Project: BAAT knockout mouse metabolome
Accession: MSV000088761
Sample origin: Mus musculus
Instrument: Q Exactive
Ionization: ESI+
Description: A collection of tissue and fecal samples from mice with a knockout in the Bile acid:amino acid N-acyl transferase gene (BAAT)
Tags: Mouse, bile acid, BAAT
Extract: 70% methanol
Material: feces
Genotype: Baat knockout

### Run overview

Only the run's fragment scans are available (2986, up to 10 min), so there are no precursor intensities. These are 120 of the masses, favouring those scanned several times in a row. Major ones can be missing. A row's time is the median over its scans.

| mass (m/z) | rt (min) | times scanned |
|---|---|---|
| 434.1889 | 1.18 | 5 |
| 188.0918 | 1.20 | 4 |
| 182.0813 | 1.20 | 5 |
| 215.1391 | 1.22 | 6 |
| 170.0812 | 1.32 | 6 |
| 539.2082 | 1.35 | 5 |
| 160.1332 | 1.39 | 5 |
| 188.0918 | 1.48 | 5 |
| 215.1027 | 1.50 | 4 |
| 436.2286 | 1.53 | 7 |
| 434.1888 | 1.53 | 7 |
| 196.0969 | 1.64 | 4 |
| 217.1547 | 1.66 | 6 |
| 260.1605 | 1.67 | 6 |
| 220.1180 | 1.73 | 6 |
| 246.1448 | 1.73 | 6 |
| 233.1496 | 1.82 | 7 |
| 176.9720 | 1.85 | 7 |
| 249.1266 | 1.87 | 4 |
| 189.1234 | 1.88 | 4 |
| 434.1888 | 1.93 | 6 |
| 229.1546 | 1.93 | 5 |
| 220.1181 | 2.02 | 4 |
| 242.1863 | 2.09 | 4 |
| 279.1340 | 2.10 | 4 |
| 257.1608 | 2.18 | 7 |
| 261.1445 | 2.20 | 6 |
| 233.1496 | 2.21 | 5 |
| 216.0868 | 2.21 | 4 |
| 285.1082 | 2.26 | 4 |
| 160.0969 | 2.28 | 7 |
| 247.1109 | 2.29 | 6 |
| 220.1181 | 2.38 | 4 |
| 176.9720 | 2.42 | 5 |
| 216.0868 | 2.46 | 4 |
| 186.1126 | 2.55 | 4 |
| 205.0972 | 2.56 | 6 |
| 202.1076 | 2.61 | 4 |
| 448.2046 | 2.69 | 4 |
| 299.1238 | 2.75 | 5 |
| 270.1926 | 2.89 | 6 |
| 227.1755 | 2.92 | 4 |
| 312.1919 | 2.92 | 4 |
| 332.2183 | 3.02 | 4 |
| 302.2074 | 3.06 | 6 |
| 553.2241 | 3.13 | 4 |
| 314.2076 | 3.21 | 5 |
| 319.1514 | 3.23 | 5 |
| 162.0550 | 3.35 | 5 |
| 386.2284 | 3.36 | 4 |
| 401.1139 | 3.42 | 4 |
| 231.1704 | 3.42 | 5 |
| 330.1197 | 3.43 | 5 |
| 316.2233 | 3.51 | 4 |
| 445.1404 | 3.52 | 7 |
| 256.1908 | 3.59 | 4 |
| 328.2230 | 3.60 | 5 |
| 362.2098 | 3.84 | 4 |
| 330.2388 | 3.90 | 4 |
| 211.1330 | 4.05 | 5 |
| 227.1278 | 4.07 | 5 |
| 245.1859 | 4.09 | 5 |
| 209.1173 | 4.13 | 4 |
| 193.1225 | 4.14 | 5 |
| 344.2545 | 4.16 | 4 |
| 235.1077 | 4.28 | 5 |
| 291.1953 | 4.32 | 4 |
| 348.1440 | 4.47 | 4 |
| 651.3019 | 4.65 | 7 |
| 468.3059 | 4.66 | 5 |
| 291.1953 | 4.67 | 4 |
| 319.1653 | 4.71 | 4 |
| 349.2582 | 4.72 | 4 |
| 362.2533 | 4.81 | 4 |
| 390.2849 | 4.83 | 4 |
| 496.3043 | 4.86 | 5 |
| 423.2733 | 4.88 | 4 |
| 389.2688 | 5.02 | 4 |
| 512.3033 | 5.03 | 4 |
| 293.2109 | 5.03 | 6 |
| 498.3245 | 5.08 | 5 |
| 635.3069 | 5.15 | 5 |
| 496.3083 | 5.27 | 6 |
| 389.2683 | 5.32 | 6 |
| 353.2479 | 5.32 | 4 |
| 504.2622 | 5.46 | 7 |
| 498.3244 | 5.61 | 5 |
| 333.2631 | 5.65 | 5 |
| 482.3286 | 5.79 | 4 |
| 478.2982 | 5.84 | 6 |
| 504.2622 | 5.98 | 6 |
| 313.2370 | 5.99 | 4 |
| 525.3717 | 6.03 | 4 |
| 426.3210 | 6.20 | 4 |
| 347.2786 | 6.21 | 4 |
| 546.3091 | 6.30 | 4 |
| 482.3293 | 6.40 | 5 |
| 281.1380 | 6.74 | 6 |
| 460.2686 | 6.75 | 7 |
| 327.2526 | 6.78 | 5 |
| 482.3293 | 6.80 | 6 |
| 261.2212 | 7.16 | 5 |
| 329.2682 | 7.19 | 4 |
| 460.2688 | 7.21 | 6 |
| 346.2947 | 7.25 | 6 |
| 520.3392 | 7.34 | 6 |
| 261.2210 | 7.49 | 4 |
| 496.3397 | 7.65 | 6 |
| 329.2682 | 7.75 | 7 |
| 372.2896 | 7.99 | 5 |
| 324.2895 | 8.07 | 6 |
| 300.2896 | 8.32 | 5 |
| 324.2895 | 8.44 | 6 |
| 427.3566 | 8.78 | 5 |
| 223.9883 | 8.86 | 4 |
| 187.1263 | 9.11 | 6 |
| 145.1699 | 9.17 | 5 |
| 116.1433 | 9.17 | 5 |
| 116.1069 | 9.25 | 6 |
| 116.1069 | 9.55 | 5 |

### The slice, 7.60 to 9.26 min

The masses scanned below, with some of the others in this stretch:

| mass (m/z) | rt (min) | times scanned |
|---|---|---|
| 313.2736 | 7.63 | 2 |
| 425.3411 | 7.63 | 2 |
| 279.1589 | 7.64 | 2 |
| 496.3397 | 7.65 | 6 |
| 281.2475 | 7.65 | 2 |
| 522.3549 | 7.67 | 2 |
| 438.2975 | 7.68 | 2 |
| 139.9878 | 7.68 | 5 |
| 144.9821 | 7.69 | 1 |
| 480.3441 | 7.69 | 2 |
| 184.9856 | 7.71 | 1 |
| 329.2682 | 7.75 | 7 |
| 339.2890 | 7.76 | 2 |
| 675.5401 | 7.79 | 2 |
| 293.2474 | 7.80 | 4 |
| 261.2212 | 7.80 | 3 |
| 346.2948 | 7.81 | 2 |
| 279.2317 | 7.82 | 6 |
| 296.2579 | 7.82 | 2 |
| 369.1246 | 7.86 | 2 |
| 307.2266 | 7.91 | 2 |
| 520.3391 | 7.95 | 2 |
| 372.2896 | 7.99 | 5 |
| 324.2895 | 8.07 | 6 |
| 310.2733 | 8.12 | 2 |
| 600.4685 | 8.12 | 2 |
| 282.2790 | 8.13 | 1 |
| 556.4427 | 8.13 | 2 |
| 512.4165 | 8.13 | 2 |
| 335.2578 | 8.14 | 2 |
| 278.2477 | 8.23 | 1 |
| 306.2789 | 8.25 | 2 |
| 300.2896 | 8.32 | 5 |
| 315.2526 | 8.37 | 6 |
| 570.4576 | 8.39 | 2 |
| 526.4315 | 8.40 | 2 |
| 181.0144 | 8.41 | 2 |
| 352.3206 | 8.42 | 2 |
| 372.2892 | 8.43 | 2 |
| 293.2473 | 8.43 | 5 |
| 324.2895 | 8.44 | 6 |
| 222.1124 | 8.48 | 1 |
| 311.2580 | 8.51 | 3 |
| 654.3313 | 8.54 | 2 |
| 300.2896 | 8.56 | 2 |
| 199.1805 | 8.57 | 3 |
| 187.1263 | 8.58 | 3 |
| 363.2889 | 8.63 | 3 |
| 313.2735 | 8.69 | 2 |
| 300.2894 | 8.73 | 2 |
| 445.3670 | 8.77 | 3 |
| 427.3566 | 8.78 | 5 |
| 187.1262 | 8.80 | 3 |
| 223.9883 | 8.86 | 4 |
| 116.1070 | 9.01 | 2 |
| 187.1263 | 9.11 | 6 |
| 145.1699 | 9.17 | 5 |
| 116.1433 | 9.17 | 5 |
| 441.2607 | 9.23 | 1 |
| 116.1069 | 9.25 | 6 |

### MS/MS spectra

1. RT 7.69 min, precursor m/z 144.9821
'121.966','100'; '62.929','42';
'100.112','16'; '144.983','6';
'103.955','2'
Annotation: Likely inorganic or metal-containing ion. This scan alone may not settle the call. (p = 0.78)

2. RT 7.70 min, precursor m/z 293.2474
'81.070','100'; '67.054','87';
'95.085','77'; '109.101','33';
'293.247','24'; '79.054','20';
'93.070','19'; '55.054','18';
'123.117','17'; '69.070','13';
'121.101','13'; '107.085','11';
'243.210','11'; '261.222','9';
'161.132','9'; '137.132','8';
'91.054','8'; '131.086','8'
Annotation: Tentatively the lipid FA 18:3 methyl ester (C19H32O2, [M+H]+). (p = 0.58).
Peak assignments:
- 293.247 precursor
- 261.222 C18H29O+ loss of CH4O
- 243.210 C18H27+
- 161.132 C12H17+
- 137.132 C10H17+
- 131.086 C10H11+
- 123.117 C9H15+
- 121.101 C9H13+
- 109.101 C8H13+
- 107.085 C8H11+
- 95.085 C7H11+
- 93.070 C7H9+
- 91.054 C7H7+
- 81.070 C6H9+
- 79.054 C6H7+
- 69.070 C5H9+
- 67.054 C5H7+
- 55.054 C4H7+

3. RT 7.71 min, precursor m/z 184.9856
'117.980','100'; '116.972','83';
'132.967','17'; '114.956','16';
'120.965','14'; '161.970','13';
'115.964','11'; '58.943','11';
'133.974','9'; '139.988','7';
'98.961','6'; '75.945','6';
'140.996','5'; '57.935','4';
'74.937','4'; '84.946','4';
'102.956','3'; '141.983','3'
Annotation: Likely inorganic or metal-containing ion. (p = 0.80)

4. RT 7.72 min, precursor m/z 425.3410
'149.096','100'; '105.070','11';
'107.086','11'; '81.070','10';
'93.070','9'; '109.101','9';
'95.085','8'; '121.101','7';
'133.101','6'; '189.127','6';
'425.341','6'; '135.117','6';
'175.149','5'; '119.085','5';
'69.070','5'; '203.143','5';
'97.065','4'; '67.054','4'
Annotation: [M+H]+ of C29H44O2; a weak lead is alpha-Tocotrienol, CC(C)=CCCC(C)=CCCC(C)=CCCC1(C)CCc2c(C)c(O)c(C)c(C)c2O1 or something close to it. (p = 0.51). Likely class: Prenol lipids.
Peak assignments:
- 425.341 precursor
- 203.143 C14H19O+
- 189.127 C13H17O+
- 175.149 C13H19+
- 149.096 C10H13O+
- 135.117 C10H15+
- 133.101 C10H13+
- 121.101 C9H13+
- 119.085 C9H11+
- 109.101 C8H13+
- 107.086 C8H11+
- 105.070 C8H9+
- 97.065 C6H9O+
- 95.085 C7H11+
- 93.070 C7H9+
- 81.070 C6H9+
- 69.070 C5H9+
- 67.054 C5H7+
Candidates for C29H44O2 [M+H]+, with the chance of each:
- alpha-Tocotrienol, CC(C)=CCCC(C)=CCCC(C)=CCCC1(C)CCc2c(C)c(O)c(C)c(C)c2O1: 0.31
- CC(=CCCC(C)=CCCC(C)=CCCC1(C)CCc2c(C)cc(C)c(C)c2O1)CO (in silico): 0.06
- CC(C)C1=C2C3CCC4C(C)(CCC5C(C)(C)CCCC54C)C3CCC2(C=O)CC1=O: 0.03
- other: 0.60

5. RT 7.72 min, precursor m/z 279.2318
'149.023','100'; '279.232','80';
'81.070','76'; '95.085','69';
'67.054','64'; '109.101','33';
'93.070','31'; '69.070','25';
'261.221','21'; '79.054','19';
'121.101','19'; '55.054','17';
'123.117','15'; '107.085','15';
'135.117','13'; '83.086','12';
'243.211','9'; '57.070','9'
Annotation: The ion is C18H31O2+. (p = 1.00). Likely class: Fatty Acyls.
Peak assignments:
- 279.232 precursor
- 261.221 C18H29O+ loss of H2O
- 243.211 C18H27+ loss of 2 H2O
- 135.117 C10H15+
- 123.117 C9H15+
- 121.101 C9H13+
- 109.101 C8H13+
- 107.085 C8H11+
- 95.085 C7H11+
- 93.070 C7H9+
- 83.086 C6H11+
- 81.070 C6H9+
- 79.054 C6H7+
- 69.070 C5H9+
- 67.054 C5H7+
- 57.070 C4H9+
- 55.054 C4H7+

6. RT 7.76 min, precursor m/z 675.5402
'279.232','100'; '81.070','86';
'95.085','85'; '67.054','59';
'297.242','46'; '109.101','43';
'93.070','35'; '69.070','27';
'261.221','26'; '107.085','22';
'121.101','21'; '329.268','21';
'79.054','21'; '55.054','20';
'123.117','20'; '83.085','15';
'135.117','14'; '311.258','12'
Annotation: Tentative composition C37H76N2O6P+. Another ion of the same compound would help confirm this. (p = 0.53).
Peak assignments:
- 311.258 C19H35O3+
- 297.242 C18H33O3+
- 279.232 C18H31O2+
- 261.221 C18H29O+
- 135.117 C10H15+
- 123.117 C9H15+
- 121.101 C9H13+
- 109.101 C8H13+
- 107.085 C8H11+
- 95.085 C7H11+
- 93.070 C7H9+
- 83.085 C6H11+
- 81.070 C6H9+
- 79.054 C6H7+
- 69.070 C5H9+
- 67.054 C5H7+
- 55.054 C4H7+

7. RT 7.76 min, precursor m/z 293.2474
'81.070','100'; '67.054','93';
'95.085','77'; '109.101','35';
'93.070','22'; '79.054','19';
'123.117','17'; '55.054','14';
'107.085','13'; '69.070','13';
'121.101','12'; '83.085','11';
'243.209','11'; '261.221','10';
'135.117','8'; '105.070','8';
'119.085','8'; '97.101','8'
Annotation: Tentatively the lipid FA 18:3 methyl ester (C19H32O2, [M+H]+). (p = 0.59).
Peak assignments:
- 261.221 C18H29O+ loss of CH4O
- 135.117 C10H15+
- 123.117 C9H15+
- 121.101 C9H13+
- 119.085 C9H11+
- 109.101 C8H13+
- 107.085 C8H11+
- 105.070 C8H9+
- 97.101 C7H13+
- 95.085 C7H11+
- 93.070 C7H9+
- 83.085 C6H11+
- 81.070 C6H9+
- 79.054 C6H7+
- 69.070 C5H9+
- 67.054 C5H7+
- 55.054 C4H7+

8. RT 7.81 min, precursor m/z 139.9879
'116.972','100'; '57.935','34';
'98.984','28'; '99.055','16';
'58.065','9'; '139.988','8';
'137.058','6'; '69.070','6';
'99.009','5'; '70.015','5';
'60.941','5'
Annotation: Likely inorganic or metal-containing ion. (p = 0.80)

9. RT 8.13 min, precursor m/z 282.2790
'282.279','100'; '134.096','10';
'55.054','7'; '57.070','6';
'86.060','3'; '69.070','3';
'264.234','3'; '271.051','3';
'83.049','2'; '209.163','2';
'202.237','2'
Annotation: The ion is C18H36NO+. Possibly formed in the source. (p = 0.98).
Peak assignments:
- 282.279 precursor
- 86.060 C4H8NO+
- 83.049 C5H7O+
- 69.070 C5H9+
- 57.070 C4H9+
- 55.054 C4H7+

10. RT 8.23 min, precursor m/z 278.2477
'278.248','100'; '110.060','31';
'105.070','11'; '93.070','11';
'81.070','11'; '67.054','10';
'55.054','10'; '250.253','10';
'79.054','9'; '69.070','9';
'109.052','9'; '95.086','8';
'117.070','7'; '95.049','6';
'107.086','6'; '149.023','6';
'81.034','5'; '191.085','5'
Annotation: Tentative composition C18H32NO+. (p = 0.78).
Peak assignments:
- 278.248 precursor
- 250.253 C17H32N+ loss of CO
- 117.070 C9H9+
- 110.060 C6H8NO+
- 109.052 C6H7NO+•
- 107.086 C8H11+
- 105.070 C8H9+
- 95.086 C7H11+
- 95.049 C6H7O+
- 93.070 C7H9+
- 81.070 C6H9+
- 81.034 C5H5O+
- 79.054 C6H7+
- 69.070 C5H9+
- 67.054 C5H7+
- 55.054 C4H7+

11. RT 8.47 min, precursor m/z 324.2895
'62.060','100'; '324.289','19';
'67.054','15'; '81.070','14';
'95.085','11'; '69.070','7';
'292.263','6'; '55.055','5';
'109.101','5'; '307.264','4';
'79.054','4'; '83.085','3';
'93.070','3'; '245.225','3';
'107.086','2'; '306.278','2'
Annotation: Lipid NAE 18:2 (C20H37NO2, [M+H]+); chains and positions are not fixed. (p = 0.99).
Peak assignments:
- 324.289 precursor
- 292.263 C19H34NO+ loss of CH4O
- 109.101 C8H13+
- 95.085 C7H11+
- 81.070 C6H9+
- 69.070 C5H9+
- 67.054 C5H7+
- 62.060 C2H8NO+
- 55.055 C4H7+

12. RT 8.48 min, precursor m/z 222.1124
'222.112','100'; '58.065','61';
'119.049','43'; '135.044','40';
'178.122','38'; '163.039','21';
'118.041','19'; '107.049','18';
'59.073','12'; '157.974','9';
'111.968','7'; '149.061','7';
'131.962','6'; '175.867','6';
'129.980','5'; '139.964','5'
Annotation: The ion is C12H16NO3+. (p = 1.00).
Peak assignments:
- 222.112 precursor
- 178.122 C11H16NO+ loss of CO2
- 163.039 C9H7O3+ loss of C3H9N
- 135.044 C8H7O2+ loss of C4H9NO
- 119.049 C8H7O+
- 118.041 C8H6O+•
- 107.049 C7H7O+
- 58.065 C3H8N+

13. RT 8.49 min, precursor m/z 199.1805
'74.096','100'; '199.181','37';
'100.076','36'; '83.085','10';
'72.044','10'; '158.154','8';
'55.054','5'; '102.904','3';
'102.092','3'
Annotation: Likely formula C11H22N2O ([M+H]+, ion C11H23N2O+). (p = 0.96).
Peak assignments:
- 199.181 precursor
- 158.154 C9H20NO+ loss of C2H3N
- 100.076 C5H10NO+ loss of C6H13N
- 83.085 C6H11+
- 74.096 C4H12N+
- 72.044 C3H6NO+
- 55.054 C4H7+
Candidates for C11H22N2O [M+H]+, with the chance of each:
- 3-cyclohexyl-1,1-diethylurea, CCN(CC)C(=O)NC1CCCCC1: 0.20
- other: 0.80

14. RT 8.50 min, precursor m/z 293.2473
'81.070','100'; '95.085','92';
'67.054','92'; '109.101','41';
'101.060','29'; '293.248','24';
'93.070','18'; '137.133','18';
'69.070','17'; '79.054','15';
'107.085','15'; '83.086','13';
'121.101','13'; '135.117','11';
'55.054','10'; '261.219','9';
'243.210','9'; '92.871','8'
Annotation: The ion is C19H33O2+. (p = 1.00).
Peak assignments:
- 293.248 precursor
- 243.210 C18H27+
- 137.133 C10H17+
- 135.117 C10H15+
- 121.101 C9H13+
- 109.101 C8H13+
- 107.085 C8H11+
- 101.060 C5H9O2+
- 95.085 C7H11+
- 93.070 C7H9+
- 83.086 C6H11+
- 81.070 C6H9+
- 79.054 C6H7+
- 69.070 C5H9+
- 67.054 C5H7+
- 55.054 C4H7+

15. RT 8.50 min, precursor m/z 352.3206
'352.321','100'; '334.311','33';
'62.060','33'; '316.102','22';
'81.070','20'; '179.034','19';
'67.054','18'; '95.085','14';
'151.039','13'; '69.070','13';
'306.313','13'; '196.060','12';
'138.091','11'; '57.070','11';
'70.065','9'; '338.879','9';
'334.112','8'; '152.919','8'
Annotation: [M+H]+ of NAE 20:2, C22H41NO2 (rule-based lipid annotation).
Peak assignments:
- 352.321 precursor
- 334.311 C22H40NO+ loss of H2O
- 138.091 C8H12NO+
- 95.085 C7H11+
- 81.070 C6H9+
- 70.065 C4H8N+
- 69.070 C5H9+
- 67.054 C5H7+
- 62.060 C2H8NO+
- 57.070 C4H9+

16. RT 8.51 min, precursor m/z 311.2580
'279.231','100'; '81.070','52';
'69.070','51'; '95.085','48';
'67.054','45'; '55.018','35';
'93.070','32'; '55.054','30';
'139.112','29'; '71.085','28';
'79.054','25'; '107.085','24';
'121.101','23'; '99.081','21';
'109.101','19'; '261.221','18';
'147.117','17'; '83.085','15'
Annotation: The ion is C19H35O3+. (p = 1.00). Likely class: Fatty Acyls.
Peak assignments:
- 279.231 C18H31O2+ loss of CH4O
- 261.221 C18H29O+
- 147.117 C11H15+
- 139.112 C9H15O+
- 121.101 C9H13+
- 109.101 C8H13+
- 107.085 C8H11+
- 99.081 C6H11O+
- 95.085 C7H11+
- 93.070 C7H9+
- 83.085 C6H11+
- 81.070 C6H9+
- 79.054 C6H7+
- 71.085 C5H11+
- 69.070 C5H9+
- 67.054 C5H7+
- 55.054 C4H7+
- 55.018 C3H3O+

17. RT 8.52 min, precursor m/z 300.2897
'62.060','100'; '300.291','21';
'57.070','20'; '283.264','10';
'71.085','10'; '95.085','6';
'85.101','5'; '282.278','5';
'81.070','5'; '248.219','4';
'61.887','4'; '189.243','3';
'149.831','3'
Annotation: Putatively Palmitoylethanolamide (C18H37NO2, [M+H]+): CCCCCCCCCCCCCCCC(=O)NCCO Shorthand NAE 16:0. The spectrum does not place double bonds or branches.
Peak assignments:
- 300.291 precursor
- 283.264 C18H35O2+ loss of NH3
- 282.278 C18H36NO+ loss of H2O
- 95.085 C7H11+
- 85.101 C6H13+
- 81.070 C6H9+
- 71.085 C5H11+
- 62.060 C2H8NO+
- 57.070 C4H9+

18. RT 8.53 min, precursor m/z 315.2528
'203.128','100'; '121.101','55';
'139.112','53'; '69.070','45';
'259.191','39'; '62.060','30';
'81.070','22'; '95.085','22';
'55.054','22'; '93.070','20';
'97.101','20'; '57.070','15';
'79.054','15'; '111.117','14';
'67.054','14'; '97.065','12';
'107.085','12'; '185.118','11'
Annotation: [M+H]+, C18H34O4, CCCCOC(=O)CCCCCCCCC(=O)OCCCC, Dibutyl sebacate [level 2].
Peak assignments:
- 259.191 C14H27O4+ loss of C4H8
- 203.128 C10H19O4+
- 185.118 C10H17O3+
- 139.112 C9H15O+
- 121.101 C9H13+
- 111.117 C8H15+
- 107.085 C8H11+
- 97.101 C7H13+
- 97.065 C6H9O+
- 95.085 C7H11+
- 93.070 C7H9+
- 81.070 C6H9+
- 79.054 C6H7+
- 69.070 C5H9+
- 67.054 C5H7+
- 57.070 C4H9+
- 55.054 C4H7+

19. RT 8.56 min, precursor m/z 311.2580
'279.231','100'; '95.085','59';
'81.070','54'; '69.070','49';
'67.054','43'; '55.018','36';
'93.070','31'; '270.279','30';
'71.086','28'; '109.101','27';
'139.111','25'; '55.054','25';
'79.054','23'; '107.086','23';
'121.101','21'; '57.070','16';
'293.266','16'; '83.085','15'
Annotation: The ion is C19H35O3+. (p = 1.00). Likely class: Fatty Acyls.
Peak assignments:
- 279.231 C18H31O2+ loss of CH4O
- 139.111 C9H15O+
- 121.101 C9H13+
- 109.101 C8H13+
- 107.086 C8H11+
- 95.085 C7H11+
- 93.070 C7H9+
- 83.085 C6H11+
- 81.070 C6H9+
- 79.054 C6H7+
- 71.086 C5H11+
- 69.070 C5H9+
- 67.054 C5H7+
- 57.070 C4H9+
- 55.054 C4H7+
- 55.018 C3H3O+

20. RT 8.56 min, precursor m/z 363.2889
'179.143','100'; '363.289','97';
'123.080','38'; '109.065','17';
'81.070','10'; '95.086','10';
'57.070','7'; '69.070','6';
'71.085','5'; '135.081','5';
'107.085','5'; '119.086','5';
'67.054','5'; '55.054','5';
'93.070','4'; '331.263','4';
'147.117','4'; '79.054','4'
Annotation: The ion is C23H39O3+. (p = 0.96). Likely class: Fatty Acyls.
Peak assignments:
- 363.289 precursor
- 179.143 C12H19O+
- 135.081 C9H11O+
- 123.080 C8H11O+
- 119.086 C9H11+
- 109.065 C7H9O+
- 107.085 C8H11+
- 95.086 C7H11+
- 93.070 C7H9+
- 81.070 C6H9+
- 71.085 C5H11+
- 69.070 C5H9+
- 67.054 C5H7+
- 57.070 C4H9+
- 55.054 C4H7+

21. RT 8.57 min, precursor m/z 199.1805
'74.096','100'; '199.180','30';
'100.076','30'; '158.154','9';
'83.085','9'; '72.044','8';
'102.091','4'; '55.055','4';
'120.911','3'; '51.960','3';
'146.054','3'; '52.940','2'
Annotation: Likely formula C11H22N2O ([M+H]+, ion C11H23N2O+). (p = 0.95).
Peak assignments:
- 199.180 precursor
- 158.154 C9H20NO+ loss of C2H3N
- 102.091 C5H12NO+ loss of C6H11N
- 100.076 C5H10NO+ loss of C6H13N
- 83.085 C6H11+
- 74.096 C4H12N+
- 72.044 C3H6NO+
Candidates for C11H22N2O [M+H]+, with the chance of each:
- 3-cyclohexyl-1,1-diethylurea, CCN(CC)C(=O)NC1CCCCC1: 0.20
- other: 0.80

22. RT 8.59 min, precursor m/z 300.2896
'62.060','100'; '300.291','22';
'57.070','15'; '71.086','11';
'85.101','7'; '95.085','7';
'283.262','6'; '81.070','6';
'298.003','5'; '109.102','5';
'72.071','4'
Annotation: Neutral formula C18H37NO2 ([M+H]+); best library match Palmitoylethanolamide, SMILES CCCCCCCCCCCCCCCC(=O)NCCO. Shorthand NAE 16:0. Chain, branch and double-bond positions are not determined.
Peak assignments:
- 300.291 precursor
- 283.262 C18H35O2+ loss of NH3
- 95.085 C7H11+
- 85.101 C6H13+
- 81.070 C6H9+
- 71.086 C5H11+
- 62.060 C2H8NO+
- 57.070 C4H9+

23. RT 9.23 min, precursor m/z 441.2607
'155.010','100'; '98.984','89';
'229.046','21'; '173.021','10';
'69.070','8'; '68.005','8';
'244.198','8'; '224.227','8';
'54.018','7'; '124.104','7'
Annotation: Tentatively the lipid LPG O-14:1 (C20H41O8P, [M+H]+). (p = 0.53).
Peak assignments:
- 229.046 C6H14O7P+
- 173.021 C3H10O6P+
- 155.010 C3H8O5P+
- 98.984 H4O4P+
- 69.070 C5H9+

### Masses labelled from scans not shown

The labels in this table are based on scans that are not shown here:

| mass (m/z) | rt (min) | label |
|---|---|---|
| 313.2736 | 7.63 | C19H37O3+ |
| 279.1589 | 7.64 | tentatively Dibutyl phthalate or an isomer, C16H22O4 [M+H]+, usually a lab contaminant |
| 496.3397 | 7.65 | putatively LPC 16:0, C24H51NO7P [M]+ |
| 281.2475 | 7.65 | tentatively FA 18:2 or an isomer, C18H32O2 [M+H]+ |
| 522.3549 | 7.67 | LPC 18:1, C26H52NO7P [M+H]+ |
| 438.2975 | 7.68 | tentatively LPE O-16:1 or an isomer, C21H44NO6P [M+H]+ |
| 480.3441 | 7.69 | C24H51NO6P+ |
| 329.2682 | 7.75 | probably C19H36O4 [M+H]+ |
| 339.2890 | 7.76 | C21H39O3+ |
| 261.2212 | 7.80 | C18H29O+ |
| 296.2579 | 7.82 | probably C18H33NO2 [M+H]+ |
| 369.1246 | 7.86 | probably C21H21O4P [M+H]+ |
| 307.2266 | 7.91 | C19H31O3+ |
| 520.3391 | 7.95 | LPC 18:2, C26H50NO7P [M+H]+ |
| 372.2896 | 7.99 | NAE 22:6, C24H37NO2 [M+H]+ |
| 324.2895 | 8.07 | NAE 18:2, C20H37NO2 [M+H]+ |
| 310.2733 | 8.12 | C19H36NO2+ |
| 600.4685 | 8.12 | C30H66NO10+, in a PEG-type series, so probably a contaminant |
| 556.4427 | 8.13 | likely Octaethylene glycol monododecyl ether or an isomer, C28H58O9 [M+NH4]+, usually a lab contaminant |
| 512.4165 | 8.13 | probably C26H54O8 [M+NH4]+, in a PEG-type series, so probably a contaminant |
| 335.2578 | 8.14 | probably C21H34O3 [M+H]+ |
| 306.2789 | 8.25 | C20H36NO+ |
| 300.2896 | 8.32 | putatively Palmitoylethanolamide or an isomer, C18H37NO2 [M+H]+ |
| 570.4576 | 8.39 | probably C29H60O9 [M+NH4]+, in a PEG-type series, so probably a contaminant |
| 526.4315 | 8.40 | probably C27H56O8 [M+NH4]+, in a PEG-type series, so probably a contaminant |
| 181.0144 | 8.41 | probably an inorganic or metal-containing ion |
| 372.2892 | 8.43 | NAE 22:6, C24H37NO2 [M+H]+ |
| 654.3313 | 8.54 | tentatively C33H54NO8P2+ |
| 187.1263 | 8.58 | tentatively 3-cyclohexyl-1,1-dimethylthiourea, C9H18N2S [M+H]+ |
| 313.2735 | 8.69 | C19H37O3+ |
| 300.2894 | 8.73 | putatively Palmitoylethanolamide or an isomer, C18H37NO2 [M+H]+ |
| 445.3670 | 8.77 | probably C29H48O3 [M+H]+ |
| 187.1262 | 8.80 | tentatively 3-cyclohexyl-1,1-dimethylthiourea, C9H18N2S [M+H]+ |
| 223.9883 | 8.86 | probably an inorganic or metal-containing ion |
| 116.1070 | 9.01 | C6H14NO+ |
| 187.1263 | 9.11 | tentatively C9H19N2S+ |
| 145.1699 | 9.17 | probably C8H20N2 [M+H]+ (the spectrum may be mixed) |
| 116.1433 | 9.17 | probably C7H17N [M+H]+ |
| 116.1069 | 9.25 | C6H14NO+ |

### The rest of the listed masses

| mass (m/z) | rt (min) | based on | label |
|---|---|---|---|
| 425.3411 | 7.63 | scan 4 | tentatively alpha-Tocotrienol or an isomer, C29H44O2 [M+H]+ |
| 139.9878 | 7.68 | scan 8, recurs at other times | probably an inorganic or metal-containing ion (perhaps background, or a peak's tail) |
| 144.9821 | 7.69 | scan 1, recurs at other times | probably an inorganic or metal-containing ion (perhaps background, or a peak's tail) |
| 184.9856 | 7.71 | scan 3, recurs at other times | probably an inorganic or metal-containing ion (perhaps background, or a peak's tail) |
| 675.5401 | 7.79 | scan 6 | tentatively C37H76N2O6P+ |
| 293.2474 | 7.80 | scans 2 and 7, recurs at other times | tentatively FA 18:3 methyl ester, C19H32O2 [M+H]+ (perhaps background, or a peak's tail) |
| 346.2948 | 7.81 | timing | probably [M+NH4]+ of the molecule that gives 329.2682 (C19H36O4) |
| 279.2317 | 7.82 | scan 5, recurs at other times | C18H31O2+ (perhaps background, or a peak's tail) |
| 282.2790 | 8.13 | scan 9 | C18H36NO+ |
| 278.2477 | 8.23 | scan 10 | tentatively C18H32NO+ |
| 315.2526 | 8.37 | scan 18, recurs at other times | putatively Dibutyl sebacate, C18H34O4 [M+H]+, usually a lab contaminant (perhaps background, or a peak's tail) |
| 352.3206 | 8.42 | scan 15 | NAE 20:2, C22H41NO2 [M+H]+ |
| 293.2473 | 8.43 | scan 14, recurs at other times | C19H33O2+ (perhaps background, or a peak's tail) |
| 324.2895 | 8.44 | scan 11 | NAE 18:2, C20H37NO2 [M+H]+ |
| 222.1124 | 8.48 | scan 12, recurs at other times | C12H16NO3+ (perhaps background, or a peak's tail) |
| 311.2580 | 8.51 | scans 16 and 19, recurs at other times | C19H35O3+ (perhaps background, or a peak's tail) |
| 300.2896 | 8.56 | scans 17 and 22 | putatively Palmitoylethanolamide or an isomer, C18H37NO2 [M+H]+ |
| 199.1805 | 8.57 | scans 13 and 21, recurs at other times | probably C11H22N2O [M+H]+ (perhaps background, or a peak's tail) |
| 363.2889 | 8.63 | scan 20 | C23H39O3+ |
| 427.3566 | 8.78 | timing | probably [M+H-H2O]+ of the molecule that gives 445.3670 (C29H48O3) |
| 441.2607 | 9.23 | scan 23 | tentatively LPG O-14:1, C20H41O8P [M+H]+ |

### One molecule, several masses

- At 7.75 min, 2 masses probably come from one molecule, C19H36O4: 329.2682 [M+H]+ and 346.2948 [M+NH4]+.
- At 8.77 min, 2 masses probably come from one molecule, C29H48O3: 445.3670 [M+H]+ and 427.3566 [M+H-H2O]+.